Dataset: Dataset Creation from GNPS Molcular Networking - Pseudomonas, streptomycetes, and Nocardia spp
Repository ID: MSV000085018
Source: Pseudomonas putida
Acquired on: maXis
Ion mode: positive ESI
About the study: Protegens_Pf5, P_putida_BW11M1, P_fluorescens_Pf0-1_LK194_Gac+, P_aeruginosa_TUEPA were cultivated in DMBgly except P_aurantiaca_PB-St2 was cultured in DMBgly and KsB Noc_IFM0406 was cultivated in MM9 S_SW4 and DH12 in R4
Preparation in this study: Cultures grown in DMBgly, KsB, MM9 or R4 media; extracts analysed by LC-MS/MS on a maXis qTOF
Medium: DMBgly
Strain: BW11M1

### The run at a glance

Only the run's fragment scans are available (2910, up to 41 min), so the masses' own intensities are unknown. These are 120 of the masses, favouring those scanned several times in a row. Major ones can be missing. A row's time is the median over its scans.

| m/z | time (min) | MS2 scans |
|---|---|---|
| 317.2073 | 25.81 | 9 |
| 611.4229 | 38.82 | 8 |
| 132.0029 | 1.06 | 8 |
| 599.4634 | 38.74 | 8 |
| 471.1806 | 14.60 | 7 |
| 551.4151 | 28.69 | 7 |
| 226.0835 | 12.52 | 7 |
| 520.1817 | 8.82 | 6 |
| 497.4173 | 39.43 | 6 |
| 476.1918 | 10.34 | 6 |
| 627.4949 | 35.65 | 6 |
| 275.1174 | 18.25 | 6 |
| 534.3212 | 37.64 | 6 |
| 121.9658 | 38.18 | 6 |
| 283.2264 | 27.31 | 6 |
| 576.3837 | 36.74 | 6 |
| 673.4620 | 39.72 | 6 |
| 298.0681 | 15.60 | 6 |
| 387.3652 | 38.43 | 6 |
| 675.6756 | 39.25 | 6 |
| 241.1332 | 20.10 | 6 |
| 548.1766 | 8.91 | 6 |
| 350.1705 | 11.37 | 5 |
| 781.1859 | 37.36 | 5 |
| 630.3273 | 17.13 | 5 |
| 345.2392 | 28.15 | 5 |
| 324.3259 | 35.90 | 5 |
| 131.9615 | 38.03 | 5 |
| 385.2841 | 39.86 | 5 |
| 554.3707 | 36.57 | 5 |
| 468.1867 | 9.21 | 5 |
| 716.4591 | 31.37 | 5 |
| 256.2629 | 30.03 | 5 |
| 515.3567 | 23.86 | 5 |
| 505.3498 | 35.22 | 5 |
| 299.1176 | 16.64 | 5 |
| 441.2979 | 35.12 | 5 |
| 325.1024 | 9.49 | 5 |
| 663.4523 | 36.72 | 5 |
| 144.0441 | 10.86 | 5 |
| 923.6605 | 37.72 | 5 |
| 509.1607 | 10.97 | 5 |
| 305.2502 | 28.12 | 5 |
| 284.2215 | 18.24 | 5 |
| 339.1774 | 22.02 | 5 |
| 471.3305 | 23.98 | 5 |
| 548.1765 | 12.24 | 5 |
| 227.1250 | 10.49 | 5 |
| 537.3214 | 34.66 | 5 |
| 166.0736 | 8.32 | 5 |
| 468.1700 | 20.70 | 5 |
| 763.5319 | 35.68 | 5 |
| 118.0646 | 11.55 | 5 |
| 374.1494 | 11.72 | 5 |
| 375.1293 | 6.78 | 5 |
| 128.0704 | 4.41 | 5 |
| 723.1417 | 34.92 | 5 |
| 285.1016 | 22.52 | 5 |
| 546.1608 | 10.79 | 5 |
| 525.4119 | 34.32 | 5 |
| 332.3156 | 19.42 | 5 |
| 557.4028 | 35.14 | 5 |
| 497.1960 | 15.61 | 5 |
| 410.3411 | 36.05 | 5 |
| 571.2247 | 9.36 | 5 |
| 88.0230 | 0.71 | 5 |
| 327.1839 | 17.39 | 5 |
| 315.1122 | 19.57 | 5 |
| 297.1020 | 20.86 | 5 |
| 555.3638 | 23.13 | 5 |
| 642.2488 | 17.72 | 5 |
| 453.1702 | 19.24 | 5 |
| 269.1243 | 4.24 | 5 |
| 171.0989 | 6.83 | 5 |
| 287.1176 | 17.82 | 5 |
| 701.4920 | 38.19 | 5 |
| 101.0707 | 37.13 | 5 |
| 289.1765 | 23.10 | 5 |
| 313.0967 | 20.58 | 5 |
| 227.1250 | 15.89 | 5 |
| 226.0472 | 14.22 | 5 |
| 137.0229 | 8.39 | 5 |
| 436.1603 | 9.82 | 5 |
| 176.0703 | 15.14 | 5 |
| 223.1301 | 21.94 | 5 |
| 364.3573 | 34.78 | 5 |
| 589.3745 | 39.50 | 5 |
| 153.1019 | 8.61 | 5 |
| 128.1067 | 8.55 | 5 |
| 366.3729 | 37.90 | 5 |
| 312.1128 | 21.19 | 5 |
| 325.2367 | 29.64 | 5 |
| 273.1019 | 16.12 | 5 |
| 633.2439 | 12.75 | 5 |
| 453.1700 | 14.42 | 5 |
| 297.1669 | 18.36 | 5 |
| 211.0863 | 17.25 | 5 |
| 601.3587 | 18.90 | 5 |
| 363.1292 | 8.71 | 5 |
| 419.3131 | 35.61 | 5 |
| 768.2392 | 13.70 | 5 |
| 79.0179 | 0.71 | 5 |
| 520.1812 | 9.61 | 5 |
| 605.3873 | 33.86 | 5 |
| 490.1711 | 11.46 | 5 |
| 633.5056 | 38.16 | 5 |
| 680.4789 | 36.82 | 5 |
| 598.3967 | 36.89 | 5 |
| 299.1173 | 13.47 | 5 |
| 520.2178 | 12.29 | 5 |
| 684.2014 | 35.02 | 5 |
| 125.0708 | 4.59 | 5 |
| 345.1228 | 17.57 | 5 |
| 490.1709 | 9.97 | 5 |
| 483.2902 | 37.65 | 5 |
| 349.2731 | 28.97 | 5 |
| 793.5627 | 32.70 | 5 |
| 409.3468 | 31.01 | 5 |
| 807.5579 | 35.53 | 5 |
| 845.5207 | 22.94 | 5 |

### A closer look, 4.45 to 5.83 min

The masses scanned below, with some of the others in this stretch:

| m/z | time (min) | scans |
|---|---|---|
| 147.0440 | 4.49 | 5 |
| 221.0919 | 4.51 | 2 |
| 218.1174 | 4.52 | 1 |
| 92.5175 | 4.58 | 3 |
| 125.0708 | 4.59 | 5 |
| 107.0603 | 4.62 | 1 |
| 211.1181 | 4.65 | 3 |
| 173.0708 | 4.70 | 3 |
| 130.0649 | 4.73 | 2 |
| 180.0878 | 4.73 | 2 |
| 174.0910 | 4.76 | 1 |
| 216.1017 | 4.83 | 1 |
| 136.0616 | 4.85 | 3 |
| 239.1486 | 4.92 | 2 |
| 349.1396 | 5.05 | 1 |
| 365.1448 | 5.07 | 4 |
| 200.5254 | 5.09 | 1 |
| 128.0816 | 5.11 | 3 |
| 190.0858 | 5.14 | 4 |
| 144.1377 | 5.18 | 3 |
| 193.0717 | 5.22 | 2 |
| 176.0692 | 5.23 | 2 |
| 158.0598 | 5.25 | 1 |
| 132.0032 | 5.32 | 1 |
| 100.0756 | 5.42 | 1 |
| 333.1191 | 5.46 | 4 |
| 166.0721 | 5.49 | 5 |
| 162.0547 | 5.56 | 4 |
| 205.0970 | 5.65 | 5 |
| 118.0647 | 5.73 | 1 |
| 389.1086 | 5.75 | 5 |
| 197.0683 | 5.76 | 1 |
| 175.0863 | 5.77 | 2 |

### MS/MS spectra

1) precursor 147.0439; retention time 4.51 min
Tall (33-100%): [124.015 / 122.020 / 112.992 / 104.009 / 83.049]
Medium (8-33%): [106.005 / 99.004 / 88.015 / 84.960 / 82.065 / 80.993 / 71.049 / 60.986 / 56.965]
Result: By mass alone: 83.049 C5H7O+, 82.065 C5H8N+, 71.049 C4H7O+.

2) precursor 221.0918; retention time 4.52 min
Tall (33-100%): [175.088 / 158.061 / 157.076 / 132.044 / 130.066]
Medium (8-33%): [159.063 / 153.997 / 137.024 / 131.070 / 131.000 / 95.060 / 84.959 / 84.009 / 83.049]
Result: The ion is C11H13N2O3+. (p = 0.92).
Structure candidates for C11H12N2O3 [M+H]+, most likely first:
2-hydroxy-tryptophan, NC(Cc1c(O)[nH]c2ccccc12)C(=O)O: 0.19
Oxindolylalanine, NC(CC1C(=O)Nc2ccccc21)C(=O)O: 0.06
something else: 0.75
Annotated peaks:
m/z 83.049 C5H7O+
m/z 95.060 C5H7N2+
m/z 130.066 C9H8N+ (loss of C2H5NO3)
m/z 132.044 C8H6NO+ (loss of C3H7NO2)
m/z 137.024 C7H5O3+ (loss of C4H8N2)
m/z 157.076 C10H9N2+ (loss of CH2O2 + H2O)
m/z 158.061 C10H8NO+ (loss of CH5NO2)

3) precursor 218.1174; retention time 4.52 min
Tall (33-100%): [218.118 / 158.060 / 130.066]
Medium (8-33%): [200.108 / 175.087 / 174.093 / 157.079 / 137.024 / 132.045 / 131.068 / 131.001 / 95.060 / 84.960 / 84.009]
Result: C13H16NO2+; most likely C13H15NO2 as [M+H]+. No structure assigned. (p = 0.75).
Annotated peaks:
m/z 130.066 C9H8N+ (loss of C4H8O2)
m/z 132.045 C8H6NO+ (loss of C5H10O)
m/z 158.060 C10H8NO+ (loss of C3H8O)
m/z 174.093 C11H12NO+ (loss of C2H4O)
m/z 200.108 C13H14NO+ (loss of H2O)
m/z 218.118 precursor

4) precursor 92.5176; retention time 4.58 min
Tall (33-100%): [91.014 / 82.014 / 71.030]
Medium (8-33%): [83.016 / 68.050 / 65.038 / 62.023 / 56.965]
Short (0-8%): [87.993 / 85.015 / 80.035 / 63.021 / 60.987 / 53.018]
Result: Unassigned.

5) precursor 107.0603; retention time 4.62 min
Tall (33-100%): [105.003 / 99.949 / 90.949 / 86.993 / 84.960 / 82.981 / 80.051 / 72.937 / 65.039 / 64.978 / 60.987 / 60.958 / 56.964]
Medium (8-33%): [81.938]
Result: The ion is C6H7N2+. Another ion of the same compound would help confirm this. Some main peaks are unassigned, so the spectrum may be mixed.

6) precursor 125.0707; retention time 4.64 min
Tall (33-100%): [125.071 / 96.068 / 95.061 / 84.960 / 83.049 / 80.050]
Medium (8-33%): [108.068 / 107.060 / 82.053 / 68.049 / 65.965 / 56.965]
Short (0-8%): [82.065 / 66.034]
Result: C6H9N2O+; most likely C6H8N2O as [M+H]+. No structure assigned. (p = 0.85).
Annotated peaks:
m/z 66.034 C4H4N+ (loss of C2H5NO)
m/z 68.049 C4H6N+ (loss of C2H3NO)
m/z 80.050 C5H6N+ (loss of CH3NO)
m/z 82.065 C5H8N+ (loss of HNCO)
m/z 83.049 C5H7O+ (loss of CH2N2)
m/z 95.061 C5H7N2+ (loss of CH2O)
m/z 107.060 C6H7N2+ (loss of H2O)
m/z 108.068 C6H8N2+•
m/z 125.071 precursor

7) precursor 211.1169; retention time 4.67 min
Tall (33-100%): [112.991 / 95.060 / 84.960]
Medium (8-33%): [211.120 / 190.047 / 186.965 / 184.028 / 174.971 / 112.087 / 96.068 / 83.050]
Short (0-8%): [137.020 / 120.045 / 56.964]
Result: By mass alone: 112.087 C5H10N3+, 95.060 C5H7N2+, 83.050 C5H7O+.

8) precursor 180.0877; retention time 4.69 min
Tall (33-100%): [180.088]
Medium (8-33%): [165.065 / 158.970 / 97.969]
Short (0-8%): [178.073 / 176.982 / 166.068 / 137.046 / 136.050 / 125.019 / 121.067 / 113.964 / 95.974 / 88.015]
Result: C7H10N5O+; most likely C7H9N5O as [M+H]+. No structure assigned.

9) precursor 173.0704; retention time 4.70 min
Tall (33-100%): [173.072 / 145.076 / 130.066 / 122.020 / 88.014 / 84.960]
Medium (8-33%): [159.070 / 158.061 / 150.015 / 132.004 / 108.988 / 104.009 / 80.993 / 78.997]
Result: C10H9N2O+; most likely C10H8N2O as [M+H]+. No structure assigned. Some main peaks are unassigned, so the spectrum may be mixed.

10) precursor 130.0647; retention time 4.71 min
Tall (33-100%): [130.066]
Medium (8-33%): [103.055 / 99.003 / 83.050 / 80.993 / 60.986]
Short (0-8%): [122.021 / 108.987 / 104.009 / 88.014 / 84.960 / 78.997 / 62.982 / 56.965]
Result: Best ion formula, uncertain: C9H8N+. This scan alone may not settle the call.

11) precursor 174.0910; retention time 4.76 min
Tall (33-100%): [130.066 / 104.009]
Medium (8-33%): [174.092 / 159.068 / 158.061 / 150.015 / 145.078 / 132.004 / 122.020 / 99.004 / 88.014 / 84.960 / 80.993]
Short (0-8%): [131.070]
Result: Best ion formula, uncertain: C11H12NO+.

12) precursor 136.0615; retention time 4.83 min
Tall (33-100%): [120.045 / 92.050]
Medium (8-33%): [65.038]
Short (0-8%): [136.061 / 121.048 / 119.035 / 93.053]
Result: Best ion formula, uncertain: C5H6N5+. Some main peaks are unassigned, so the spectrum may be mixed.

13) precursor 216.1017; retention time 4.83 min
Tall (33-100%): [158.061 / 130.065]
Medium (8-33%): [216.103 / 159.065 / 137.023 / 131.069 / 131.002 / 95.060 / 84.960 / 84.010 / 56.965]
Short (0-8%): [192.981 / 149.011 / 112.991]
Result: C13H14NO2+; most likely C13H13NO2 as [M+H]+. No structure assigned. (p = 0.91).
Annotated peaks:
m/z 130.065 C9H8N+ (loss of C4H6O2)
m/z 158.061 C10H8NO+ (loss of C3H6O)
m/z 216.103 precursor

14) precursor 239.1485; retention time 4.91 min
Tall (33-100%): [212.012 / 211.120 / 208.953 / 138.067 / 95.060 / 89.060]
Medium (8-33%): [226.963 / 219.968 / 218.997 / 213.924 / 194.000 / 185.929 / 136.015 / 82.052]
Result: By mass alone: 95.060 C5H7N2+, 89.060 C4H9O2+.

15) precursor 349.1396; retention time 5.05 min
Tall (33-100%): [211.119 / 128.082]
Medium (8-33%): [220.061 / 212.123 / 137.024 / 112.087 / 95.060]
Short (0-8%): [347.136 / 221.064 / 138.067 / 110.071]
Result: By mass alone: 128.082 C5H10N3O+, 112.087 C5H10N3+, 95.060 C5H7N2+.

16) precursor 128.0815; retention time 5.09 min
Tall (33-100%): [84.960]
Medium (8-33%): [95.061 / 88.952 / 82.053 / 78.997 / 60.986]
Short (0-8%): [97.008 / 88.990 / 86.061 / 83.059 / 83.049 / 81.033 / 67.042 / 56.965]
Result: C5H10N3O+; most likely C5H9N3O as [M+H]+. No structure assigned. Some main peaks are unassigned, so the spectrum may be mixed.

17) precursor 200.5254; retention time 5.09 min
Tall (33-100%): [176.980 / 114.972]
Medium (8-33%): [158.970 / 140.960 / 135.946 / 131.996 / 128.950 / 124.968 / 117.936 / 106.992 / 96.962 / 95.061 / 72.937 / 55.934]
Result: Reads as inorganic or metal-containing ion. (p = 0.65)

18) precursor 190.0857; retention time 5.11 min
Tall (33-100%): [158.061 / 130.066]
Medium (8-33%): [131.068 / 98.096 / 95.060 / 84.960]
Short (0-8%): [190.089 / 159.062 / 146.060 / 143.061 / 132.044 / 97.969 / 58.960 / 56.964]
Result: C11H12NO2+; most likely C11H11NO2 as [M+H]+. No structure assigned. (p = 0.88).
Annotated peaks:
m/z 130.066 C9H8N+ (loss of C2H4O2)
m/z 132.044 C8H6NO+ (loss of C3H6O)
m/z 146.060 C9H8NO+ (loss of C2H4O)
m/z 158.061 C10H8NO+ (loss of CH4O)
m/z 190.089 precursor

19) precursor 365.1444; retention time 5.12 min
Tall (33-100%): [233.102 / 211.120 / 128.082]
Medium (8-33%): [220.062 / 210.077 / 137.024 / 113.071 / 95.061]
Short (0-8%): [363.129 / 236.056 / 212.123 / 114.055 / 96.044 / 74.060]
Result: Best ion formula, uncertain: C16H21N4O6+. (p = 0.63).
Annotated peaks:
m/z 74.060 C3H8NO+
m/z 95.061 C5H7N2+
m/z 96.044 C5H6NO+
m/z 113.071 C5H9N2O+
m/z 114.055 C5H8NO2+
m/z 128.082 C5H10N3O+
m/z 137.024 C7H5O3+
m/z 210.077 C10H12NO4+
m/z 211.120 C9H15N4O2+
m/z 233.102 C10H17O6+
m/z 236.056 C11H10NO5+

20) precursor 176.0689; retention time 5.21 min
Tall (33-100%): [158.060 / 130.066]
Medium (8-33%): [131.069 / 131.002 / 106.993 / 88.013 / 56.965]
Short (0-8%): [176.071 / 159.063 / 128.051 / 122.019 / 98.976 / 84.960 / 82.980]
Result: Neutral losses: H2O to 158.060.

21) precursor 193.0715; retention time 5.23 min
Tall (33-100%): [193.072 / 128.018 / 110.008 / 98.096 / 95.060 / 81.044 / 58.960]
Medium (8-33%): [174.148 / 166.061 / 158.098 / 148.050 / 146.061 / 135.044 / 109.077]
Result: Best ion formula, uncertain: C8H9N4O2+.

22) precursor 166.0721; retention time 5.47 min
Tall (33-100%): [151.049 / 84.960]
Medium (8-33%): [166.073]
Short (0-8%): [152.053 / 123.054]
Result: C6H8N5O+; most likely C6H7N5O as [M+H]+. No structure assigned. (p = 0.93).
Annotated peaks:
m/z 151.049 C5H5N5O+•
m/z 166.073 precursor

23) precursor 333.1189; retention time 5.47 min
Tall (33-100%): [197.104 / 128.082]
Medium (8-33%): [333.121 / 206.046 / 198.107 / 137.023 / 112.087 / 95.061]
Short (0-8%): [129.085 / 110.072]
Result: C15H17N4O5+; most likely C15H16N4O5 as [M+H]+. No structure assigned. (p = 0.97).
Structure candidates for C15H16N4O5 [M+H]+, most likely first:
O=C(NC1CON(CCc2cnc[nH]2)C1=O)c1cccc(O)c1O: 0.35
O=C(C1COC(c2cccc(O)c2O)=N1)N(O)CCc1cnc[nH]1 (in silico): 0.05
something else: 0.60
Annotated peaks:
m/z 95.061 C5H7N2+
m/z 110.072 C5H8N3+
m/z 112.087 C5H10N3+
m/z 128.082 C5H10N3O+
m/z 137.023 C7H5O3+
m/z 197.104 C8H13N4O2+
m/z 206.046 C10H8NO4+
m/z 333.121 precursor

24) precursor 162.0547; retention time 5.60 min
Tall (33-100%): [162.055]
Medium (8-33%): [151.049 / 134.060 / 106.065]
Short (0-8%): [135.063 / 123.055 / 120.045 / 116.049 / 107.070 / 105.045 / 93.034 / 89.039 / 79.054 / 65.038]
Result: C9H8NO2+; most likely C9H7NO2 as [M+H]+. No structure assigned. (p = 0.90).
Annotated peaks:
m/z 65.038 C5H5+ (loss of C4H3NO2)
m/z 79.054 C6H7+ (loss of C3HNO2)
m/z 89.039 C7H5+ (loss of C2H3NO2)
m/z 93.034 C6H5O+ (loss of C3H3NO)
m/z 106.065 C7H8N+ (loss of C2O2)
m/z 116.049 C8H6N+ (loss of CH2O2)
m/z 120.045 C7H6NO+ (loss of C2H2O)
m/z 134.060 C8H8NO+ (loss of CO)
m/z 162.055 precursor

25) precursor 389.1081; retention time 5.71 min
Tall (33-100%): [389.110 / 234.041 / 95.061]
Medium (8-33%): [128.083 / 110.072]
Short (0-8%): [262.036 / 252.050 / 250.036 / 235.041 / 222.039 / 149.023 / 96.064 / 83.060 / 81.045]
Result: Reads as metal adduct ion. (p = 0.58)

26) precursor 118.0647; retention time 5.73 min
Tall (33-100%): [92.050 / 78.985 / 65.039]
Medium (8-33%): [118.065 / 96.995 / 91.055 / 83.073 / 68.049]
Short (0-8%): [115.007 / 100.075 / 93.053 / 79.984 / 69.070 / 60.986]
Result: The ion is C8H8N+. (p = 1.00).
Annotated peaks:
m/z 65.039 C5H5+ (loss of C3H3N)
m/z 68.049 C4H6N+ (loss of C4H2)
m/z 91.055 C7H7+ (loss of HCN)
m/z 92.050 C6H6N+ (loss of C2H2)
m/z 118.065 precursor

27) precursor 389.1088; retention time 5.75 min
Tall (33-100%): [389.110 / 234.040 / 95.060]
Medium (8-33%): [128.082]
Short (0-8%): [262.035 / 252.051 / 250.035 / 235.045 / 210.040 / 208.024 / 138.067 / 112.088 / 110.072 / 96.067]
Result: Reads as metal adduct ion. (p = 0.58)

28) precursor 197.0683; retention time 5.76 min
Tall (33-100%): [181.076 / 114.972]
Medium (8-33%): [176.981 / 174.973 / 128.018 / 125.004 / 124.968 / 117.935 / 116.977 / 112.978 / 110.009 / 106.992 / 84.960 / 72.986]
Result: Best ion formula, uncertain: C10H10N2NaO+. Another ion of the same compound would help confirm this. Some main peaks are unassigned, so the spectrum may be mixed.

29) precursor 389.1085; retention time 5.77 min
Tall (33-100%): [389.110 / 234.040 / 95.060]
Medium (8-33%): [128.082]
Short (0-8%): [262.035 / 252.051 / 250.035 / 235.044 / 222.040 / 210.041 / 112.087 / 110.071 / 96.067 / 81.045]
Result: Reads as metal adduct ion. (p = 0.58)

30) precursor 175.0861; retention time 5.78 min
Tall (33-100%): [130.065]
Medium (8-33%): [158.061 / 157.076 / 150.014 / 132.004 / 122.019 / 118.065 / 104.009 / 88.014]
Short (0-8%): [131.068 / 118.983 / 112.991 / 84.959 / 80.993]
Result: The ion is C10H11N2O+. (p = 0.91).
Annotated peaks:
m/z 118.065 C8H8N+ (loss of C2H3NO)
m/z 130.065 C9H8N+ (loss of CH3NO)
m/z 157.076 C10H9N2+ (loss of H2O)
m/z 158.061 C10H8NO+ (loss of NH3)

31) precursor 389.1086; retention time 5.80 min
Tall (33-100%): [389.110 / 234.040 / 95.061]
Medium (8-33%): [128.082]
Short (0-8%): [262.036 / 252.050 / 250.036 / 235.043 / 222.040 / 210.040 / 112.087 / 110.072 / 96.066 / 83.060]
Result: Reads as metal adduct ion. (p = 0.58)

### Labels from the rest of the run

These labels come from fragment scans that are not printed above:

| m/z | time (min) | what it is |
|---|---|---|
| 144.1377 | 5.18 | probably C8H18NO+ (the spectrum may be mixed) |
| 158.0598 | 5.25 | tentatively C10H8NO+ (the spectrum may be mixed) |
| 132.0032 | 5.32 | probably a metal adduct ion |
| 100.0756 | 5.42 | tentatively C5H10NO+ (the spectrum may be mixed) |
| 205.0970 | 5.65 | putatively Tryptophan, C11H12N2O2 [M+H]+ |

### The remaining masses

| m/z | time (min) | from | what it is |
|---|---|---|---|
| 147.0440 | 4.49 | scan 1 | unknown |
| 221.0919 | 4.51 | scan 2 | C11H13N2O3+ |
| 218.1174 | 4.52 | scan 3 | probably C13H15NO2 [M+H]+ |
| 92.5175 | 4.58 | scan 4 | unknown |
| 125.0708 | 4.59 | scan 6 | probably C6H8N2O [M+H]+ |
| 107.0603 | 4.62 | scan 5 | probably C6H7N2+ (the spectrum may be mixed) |
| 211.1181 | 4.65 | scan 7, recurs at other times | unknown (perhaps background, or a peak's tail) |
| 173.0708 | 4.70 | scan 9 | probably C10H8N2O [M+H]+ (the spectrum may be mixed) |
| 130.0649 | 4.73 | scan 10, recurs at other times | tentatively C9H8N+ (perhaps background, or a peak's tail) |
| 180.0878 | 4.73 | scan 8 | probably C7H9N5O [M+H]+ |
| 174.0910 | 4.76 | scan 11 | tentatively C11H12NO+ |
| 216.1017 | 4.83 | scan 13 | probably C13H13NO2 [M+H]+ |
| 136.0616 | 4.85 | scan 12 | tentatively C5H6N5+ (the spectrum may be mixed) |
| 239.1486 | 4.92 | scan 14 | unknown |
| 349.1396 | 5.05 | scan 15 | unknown |
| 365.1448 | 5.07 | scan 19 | tentatively C16H21N4O6+ |
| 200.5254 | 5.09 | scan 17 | probably an inorganic or metal-containing ion |
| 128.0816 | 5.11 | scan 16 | probably C5H9N3O [M+H]+ (the spectrum may be mixed) |
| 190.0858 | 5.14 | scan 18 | probably C11H11NO2 [M+H]+ |
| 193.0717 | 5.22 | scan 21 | tentatively C8H9N4O2+ |
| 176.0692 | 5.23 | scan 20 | unknown |
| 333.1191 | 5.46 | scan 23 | probably C15H16N4O5 [M+H]+ |
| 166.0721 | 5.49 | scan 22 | probably C6H7N5O [M+H]+ |
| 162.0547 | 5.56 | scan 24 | probably C9H7NO2 [M+H]+ |
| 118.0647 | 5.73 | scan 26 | C8H8N+ |
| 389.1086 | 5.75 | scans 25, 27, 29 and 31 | probably a metal adduct ion |
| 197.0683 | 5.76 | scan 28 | tentatively C10H10N2NaO+ (the spectrum may be mixed) |
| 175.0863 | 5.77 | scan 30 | C10H11N2O+ |